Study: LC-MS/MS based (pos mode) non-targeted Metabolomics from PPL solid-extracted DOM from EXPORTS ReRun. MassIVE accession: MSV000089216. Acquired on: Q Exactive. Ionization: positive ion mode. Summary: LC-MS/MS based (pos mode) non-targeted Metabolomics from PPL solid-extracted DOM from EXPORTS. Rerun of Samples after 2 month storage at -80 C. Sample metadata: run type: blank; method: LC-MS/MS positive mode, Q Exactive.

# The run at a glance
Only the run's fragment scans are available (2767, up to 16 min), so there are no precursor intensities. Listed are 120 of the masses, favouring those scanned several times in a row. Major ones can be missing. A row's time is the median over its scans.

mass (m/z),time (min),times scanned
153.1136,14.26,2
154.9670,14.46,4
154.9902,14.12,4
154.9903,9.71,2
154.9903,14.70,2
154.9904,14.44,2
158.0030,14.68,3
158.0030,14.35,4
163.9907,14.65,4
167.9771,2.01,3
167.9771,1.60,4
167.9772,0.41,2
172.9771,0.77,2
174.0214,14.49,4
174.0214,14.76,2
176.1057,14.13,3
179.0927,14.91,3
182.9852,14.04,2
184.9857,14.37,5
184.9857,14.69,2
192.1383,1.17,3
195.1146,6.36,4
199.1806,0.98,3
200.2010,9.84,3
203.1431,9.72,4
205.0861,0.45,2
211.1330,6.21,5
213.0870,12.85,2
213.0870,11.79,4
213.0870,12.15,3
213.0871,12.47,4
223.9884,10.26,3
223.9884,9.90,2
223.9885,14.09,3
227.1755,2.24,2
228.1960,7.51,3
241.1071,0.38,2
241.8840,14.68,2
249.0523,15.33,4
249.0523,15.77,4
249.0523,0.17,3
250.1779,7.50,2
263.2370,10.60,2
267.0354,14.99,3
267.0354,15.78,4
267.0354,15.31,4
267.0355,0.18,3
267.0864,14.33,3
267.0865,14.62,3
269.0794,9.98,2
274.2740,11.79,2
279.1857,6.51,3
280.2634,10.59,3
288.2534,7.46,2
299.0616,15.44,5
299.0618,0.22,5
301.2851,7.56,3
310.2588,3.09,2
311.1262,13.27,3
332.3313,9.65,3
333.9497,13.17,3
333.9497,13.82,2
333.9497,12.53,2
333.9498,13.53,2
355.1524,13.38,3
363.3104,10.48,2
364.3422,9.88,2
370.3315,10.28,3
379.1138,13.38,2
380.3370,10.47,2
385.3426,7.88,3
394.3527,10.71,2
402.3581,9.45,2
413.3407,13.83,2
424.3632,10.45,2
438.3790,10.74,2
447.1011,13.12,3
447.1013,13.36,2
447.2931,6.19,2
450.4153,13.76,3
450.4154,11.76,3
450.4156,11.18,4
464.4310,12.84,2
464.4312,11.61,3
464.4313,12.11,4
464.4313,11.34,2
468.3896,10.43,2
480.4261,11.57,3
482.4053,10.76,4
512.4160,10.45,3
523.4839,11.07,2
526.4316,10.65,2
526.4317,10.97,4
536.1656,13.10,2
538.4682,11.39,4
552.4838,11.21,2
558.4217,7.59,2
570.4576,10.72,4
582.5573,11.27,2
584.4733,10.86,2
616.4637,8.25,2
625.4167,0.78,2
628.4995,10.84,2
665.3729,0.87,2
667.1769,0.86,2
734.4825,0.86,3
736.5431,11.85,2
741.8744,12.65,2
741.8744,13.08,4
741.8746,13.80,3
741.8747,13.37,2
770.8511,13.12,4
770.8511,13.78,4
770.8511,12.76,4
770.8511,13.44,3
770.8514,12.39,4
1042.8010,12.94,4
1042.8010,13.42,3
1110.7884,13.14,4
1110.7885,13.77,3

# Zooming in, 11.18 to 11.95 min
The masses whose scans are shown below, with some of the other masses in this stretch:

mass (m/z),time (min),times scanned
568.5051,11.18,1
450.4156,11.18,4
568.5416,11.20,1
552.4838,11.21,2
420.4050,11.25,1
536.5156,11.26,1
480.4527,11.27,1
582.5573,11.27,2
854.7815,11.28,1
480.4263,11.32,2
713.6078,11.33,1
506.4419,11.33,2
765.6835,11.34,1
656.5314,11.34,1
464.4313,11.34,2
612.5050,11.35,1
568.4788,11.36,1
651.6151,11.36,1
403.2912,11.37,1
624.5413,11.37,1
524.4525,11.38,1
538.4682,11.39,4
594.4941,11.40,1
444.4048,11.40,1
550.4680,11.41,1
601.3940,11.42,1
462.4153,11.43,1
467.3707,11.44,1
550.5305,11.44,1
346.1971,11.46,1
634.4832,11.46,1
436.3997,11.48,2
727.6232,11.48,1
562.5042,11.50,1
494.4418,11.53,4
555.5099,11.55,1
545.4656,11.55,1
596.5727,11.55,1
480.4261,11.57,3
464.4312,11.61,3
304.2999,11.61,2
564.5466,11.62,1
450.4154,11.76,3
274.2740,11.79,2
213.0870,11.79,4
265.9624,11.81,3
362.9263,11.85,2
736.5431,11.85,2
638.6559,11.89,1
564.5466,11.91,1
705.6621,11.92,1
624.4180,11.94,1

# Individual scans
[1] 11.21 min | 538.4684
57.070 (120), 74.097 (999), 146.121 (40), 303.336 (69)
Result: Tentative composition C29H64NO7+. A better scan would help confirm this. (p = 0.79).
Peaks: m/z 57.070 C4H9+

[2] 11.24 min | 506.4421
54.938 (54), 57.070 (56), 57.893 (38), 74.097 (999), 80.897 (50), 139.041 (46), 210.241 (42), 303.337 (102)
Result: The ion is C28H60NO6+. (p = 0.98). Class: Organooxygen compounds. A better scan would help confirm this.
Peaks: m/z 57.070 C4H9+

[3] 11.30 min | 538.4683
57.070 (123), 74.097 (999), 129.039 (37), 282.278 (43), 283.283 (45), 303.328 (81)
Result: Tentative composition C29H64NO7+. A better scan would help confirm this. (p = 0.79).
Peaks: m/z 57.070 C4H9+

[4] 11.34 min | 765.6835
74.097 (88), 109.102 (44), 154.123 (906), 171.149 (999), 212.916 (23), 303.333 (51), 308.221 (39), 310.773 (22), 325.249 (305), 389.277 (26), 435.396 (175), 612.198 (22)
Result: By mass alone: 171.149 C9H19N2O+, 154.123 C9H16NO+, 74.097 C4H12N+.

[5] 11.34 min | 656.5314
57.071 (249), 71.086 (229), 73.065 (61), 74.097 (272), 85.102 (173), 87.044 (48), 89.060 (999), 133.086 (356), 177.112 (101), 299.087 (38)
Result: The ion is C34H74NO10+. (p = 1.00). Class: Organooxygen compounds.
Peaks: m/z 57.071 C4H9+; m/z 71.086 C5H11+; m/z 73.065 C4H9O+; m/z 85.102 C6H13+; m/z 87.044 C4H7O2+

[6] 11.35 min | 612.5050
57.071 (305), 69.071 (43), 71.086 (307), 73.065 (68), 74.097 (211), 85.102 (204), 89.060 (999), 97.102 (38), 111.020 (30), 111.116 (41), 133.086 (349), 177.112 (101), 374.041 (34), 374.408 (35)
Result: The ion is C32H70NO9+. (p = 1.00). Class: Organooxygen compounds.
Peaks: m/z 57.071 C4H9+; m/z 69.071 C5H9+; m/z 71.086 C5H11+; m/z 73.065 C4H9O+; m/z 85.102 C6H13+

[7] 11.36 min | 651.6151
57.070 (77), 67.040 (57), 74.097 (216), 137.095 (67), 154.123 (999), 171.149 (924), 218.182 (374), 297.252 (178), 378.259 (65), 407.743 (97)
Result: By mass alone: 171.149 C9H19N2O+, 154.123 C9H16NO+, 74.097 C4H12N+, 57.070 C4H9+.

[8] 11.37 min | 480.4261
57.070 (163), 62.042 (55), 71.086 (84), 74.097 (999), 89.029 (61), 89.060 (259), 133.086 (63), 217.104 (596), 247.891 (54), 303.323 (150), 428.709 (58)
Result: The ion is C26H58NO6+. (p = 0.96). Class: Organooxygen compounds. A better scan would help confirm this.
Peaks: m/z 57.070 C4H9+; m/z 71.086 C5H11+

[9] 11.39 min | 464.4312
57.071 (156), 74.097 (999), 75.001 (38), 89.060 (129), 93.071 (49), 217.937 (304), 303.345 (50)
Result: By mass alone: 89.060 C4H9O2+, 74.097 C4H12N+.

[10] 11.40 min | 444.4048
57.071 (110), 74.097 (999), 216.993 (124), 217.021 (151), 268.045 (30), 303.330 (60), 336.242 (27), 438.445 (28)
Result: Tentative composition C26H54NO4+. Another ion of the same compound would help confirm this. (p = 0.87).
Peaks: m/z 57.071 C4H9+; m/z 74.097 C4H12N+

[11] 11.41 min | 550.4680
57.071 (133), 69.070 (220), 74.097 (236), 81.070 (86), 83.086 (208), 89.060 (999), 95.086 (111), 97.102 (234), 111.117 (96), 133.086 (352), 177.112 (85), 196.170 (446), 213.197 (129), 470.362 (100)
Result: The ion is C30H64NO7+. (p = 0.95). Class: Organooxygen compounds.
Peaks: m/z 57.071 C4H9+; m/z 69.070 C5H9+; m/z 81.070 C6H9+; m/z 83.086 C6H11+; m/z 95.086 C7H11+; m/z 97.102 C7H13+; m/z 111.117 C8H15+; m/z 196.170 C12H22NO+

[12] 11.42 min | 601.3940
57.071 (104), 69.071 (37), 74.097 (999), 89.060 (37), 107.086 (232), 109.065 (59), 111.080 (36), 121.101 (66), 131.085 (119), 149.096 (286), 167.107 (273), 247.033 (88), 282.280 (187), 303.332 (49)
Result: By mass alone: 149.096 C10H13O+, 121.101 C9H13+, 109.065 C7H9O+, 107.086 C8H11+, 74.097 C4H12N+, 57.071 C4H9+.

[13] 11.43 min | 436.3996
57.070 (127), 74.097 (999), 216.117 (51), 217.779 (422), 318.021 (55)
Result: The ion is C24H54NO5+. (p = 0.97). Class: Organooxygen compounds. A better scan would help confirm this.
Peaks: m/z 57.070 C4H9+

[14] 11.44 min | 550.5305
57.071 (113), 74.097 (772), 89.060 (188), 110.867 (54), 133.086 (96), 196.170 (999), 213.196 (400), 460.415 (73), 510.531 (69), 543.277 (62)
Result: By mass alone: 133.086 C6H13O3+, 89.060 C4H9O2+, 74.097 C4H12N+, 57.071 C4H9+. Commonly read as 89.060 (polyethylene glycol unit), though other structures fit.

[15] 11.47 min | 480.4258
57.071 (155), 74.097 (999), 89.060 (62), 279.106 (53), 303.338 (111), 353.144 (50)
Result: Tentative composition C26H58NO6+. (p = 0.87). Class: Organooxygen compounds.
Peaks: m/z 57.071 C4H9+

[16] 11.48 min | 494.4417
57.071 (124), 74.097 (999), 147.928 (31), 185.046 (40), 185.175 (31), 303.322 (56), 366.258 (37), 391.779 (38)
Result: Tentative composition C27H60NO6+. Another ion of the same compound would help confirm this. (p = 0.70).
Peaks: m/z 57.071 C4H9+; m/z 74.097 C4H12N+

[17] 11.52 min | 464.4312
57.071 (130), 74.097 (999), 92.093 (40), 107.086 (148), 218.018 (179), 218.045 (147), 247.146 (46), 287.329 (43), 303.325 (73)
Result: By mass alone: 107.086 C8H11+, 74.097 C4H12N+.

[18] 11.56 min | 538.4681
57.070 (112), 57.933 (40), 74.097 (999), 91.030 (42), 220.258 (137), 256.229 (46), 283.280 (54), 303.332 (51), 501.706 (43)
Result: By mass alone: 74.097 C4H12N+, 57.070 C4H9+.

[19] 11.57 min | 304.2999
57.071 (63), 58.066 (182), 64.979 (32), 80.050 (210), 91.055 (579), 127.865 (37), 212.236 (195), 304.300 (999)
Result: Tentatively Benzododecinium, CCCCCCCCCCCC[N+](C)(C)Cc1ccccc1 or a related isomer (C21H38N, [M]+). (p = 0.69).
Peaks: m/z 57.071 C4H9+; m/z 58.066 C3H8N+; m/z 80.050 C5H6N+; m/z 91.055 C7H7+; m/z 304.300 C21H38N+ precursor

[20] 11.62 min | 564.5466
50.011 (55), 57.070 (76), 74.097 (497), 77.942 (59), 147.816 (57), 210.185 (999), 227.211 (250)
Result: By mass alone: 74.097 C4H12N+, 57.070 C4H9+. Tentative formulas, best first: C35H70N3O2+, score 0.15.

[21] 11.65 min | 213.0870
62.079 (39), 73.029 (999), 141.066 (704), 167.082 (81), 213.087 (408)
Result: Likely formula C9H12N2O4 ([M+H]+, ion C9H13N2O4+). (p = 0.84).
Structure candidates for C9H12N2O4 [M+H]+, most likely first: 3-[3-(2-carboxyethyl)imidazol-3-ium-1-yl]propanoic acid, O=C([O-])CC[n+]1ccn(CCC(=O)O)c1, p=0.15; not listed, p=0.85
Peaks: m/z 73.029 C3H5O2+; m/z 141.066 C6H9N2O2+ loss of C3H4O2; m/z 167.082 C8H11N2O2+ loss of CH2O2; m/z 213.087 C9H13N2O4+ precursor

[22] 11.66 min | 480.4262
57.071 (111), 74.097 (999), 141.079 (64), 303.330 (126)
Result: Tentative composition C26H58NO6+. (p = 0.85). Class: Organooxygen compounds. A better scan would help confirm this.
Peaks: m/z 57.071 C4H9+

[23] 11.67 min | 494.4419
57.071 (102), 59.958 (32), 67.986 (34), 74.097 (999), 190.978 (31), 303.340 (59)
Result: Tentative composition C27H60NO6+. Another ion of the same compound would help confirm this. (p = 0.69).
Peaks: m/z 57.071 C4H9+; m/z 74.097 C4H12N+

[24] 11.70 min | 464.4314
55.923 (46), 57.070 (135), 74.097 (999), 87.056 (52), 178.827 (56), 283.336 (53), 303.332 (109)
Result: By mass alone: 87.056 C3H7N2O+, 74.097 C4H12N+, 57.070 C4H9+.

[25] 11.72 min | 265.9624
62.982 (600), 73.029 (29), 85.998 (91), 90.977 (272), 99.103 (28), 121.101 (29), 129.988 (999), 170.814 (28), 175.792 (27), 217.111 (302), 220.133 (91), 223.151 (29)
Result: Likely inorganic or metal-containing ion. (p = 0.80)

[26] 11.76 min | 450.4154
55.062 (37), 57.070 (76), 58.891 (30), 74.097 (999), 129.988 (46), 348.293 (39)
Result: By mass alone: 74.097 C4H12N+, 57.070 C4H9+.

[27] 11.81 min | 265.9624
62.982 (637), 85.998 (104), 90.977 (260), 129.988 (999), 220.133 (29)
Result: Likely inorganic or metal-containing ion. (p = 0.80)

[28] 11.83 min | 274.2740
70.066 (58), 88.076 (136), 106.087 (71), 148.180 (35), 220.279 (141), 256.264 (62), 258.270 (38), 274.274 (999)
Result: The ion is C16H36NO2+. (p = 1.00).
Peaks: m/z 70.066 C4H8N+; m/z 88.076 C4H10NO+; m/z 106.087 C4H12NO2+; m/z 256.264 C16H34NO+ loss of H2O; m/z 274.274 C16H36NO2+ precursor

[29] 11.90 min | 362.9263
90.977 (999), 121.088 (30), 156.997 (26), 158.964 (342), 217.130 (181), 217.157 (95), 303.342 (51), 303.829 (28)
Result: Likely salt cluster ion. A better scan would help confirm this. (p = 0.92)

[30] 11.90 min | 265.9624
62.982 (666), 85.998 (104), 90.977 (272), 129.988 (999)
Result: Likely inorganic or metal-containing ion. (p = 0.80)

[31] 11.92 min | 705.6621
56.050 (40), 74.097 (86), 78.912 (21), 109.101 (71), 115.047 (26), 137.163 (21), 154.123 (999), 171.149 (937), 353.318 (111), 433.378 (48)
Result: By mass alone: 171.149 C9H19N2O+, 154.123 C9H16NO+, 109.101 C8H13+, 74.097 C4H12N+. Tentative formulas, best first: C43H85N4O3+, score 0.24.

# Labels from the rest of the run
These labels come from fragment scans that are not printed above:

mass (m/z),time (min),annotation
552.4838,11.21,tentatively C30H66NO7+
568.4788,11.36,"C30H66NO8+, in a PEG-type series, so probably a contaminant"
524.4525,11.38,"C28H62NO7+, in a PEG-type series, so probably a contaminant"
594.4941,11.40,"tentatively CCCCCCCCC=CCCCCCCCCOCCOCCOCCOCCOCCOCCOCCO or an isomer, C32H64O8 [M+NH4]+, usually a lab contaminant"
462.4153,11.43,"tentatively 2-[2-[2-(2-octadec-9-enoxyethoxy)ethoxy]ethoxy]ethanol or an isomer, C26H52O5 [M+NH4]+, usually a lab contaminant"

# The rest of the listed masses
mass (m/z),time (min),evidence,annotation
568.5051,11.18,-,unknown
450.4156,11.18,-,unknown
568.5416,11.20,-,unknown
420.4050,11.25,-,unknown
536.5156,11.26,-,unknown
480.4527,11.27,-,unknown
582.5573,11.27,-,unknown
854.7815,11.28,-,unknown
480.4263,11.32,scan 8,"probably C26H58NO6+, in a PEG-type series, so probably a contaminant"
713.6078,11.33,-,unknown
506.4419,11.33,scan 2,probably C28H60NO6+
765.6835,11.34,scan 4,unknown
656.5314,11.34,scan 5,"C34H74NO10+, in a PEG-type series, so probably a contaminant"
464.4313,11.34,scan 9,unknown
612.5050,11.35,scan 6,"C32H70NO9+, in a PEG-type series, so probably a contaminant"
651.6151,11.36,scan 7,unknown
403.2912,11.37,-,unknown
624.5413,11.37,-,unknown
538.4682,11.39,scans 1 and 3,tentatively C29H64NO7+
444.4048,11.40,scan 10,tentatively C26H54NO4+
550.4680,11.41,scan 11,C30H64NO7+
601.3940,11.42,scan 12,unknown
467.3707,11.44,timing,"probably [M+Na]+ of the molecule that gives 462.4153 (C26H52O5), usually a lab contaminant"
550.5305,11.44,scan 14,unknown
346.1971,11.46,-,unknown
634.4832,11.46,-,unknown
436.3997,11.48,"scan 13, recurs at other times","probably C24H54NO5+ (perhaps background, or a peak's tail)"
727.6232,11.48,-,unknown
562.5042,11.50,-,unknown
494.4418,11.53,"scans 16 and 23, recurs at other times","tentatively C27H60NO6+ (perhaps background, or a peak's tail)"
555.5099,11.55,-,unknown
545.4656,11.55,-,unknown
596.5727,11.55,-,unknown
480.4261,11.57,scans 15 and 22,"tentatively C26H58NO6+, in a PEG-type series, so probably a contaminant"
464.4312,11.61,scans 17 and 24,unknown
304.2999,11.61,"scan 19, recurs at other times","tentatively Benzododecinium or an isomer, C21H38N [M]+, usually a lab contaminant (perhaps background, or a peak's tail)"
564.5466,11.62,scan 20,unknown
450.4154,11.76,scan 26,unknown
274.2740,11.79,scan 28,C16H36NO2+
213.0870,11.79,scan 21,probably C9H12N2O4 [M+H]+
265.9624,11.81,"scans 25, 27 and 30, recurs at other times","probably an inorganic or metal-containing ion (perhaps background, or a peak's tail)"
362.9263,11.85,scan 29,probably a salt cluster ion
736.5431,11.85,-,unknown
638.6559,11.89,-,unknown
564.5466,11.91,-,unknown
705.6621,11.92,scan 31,unknown
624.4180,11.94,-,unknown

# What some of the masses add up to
- At 11.43 min, 2 masses probably come from one molecule, tentatively 2-[2-[2-(2-octadec-9-enoxyethoxy)ethoxy]ethoxy]ethanol or an isomer (C26H52O5), usually a lab contaminant: 462.4153 [M+NH4]+ and 467.3707 [M+Na]+.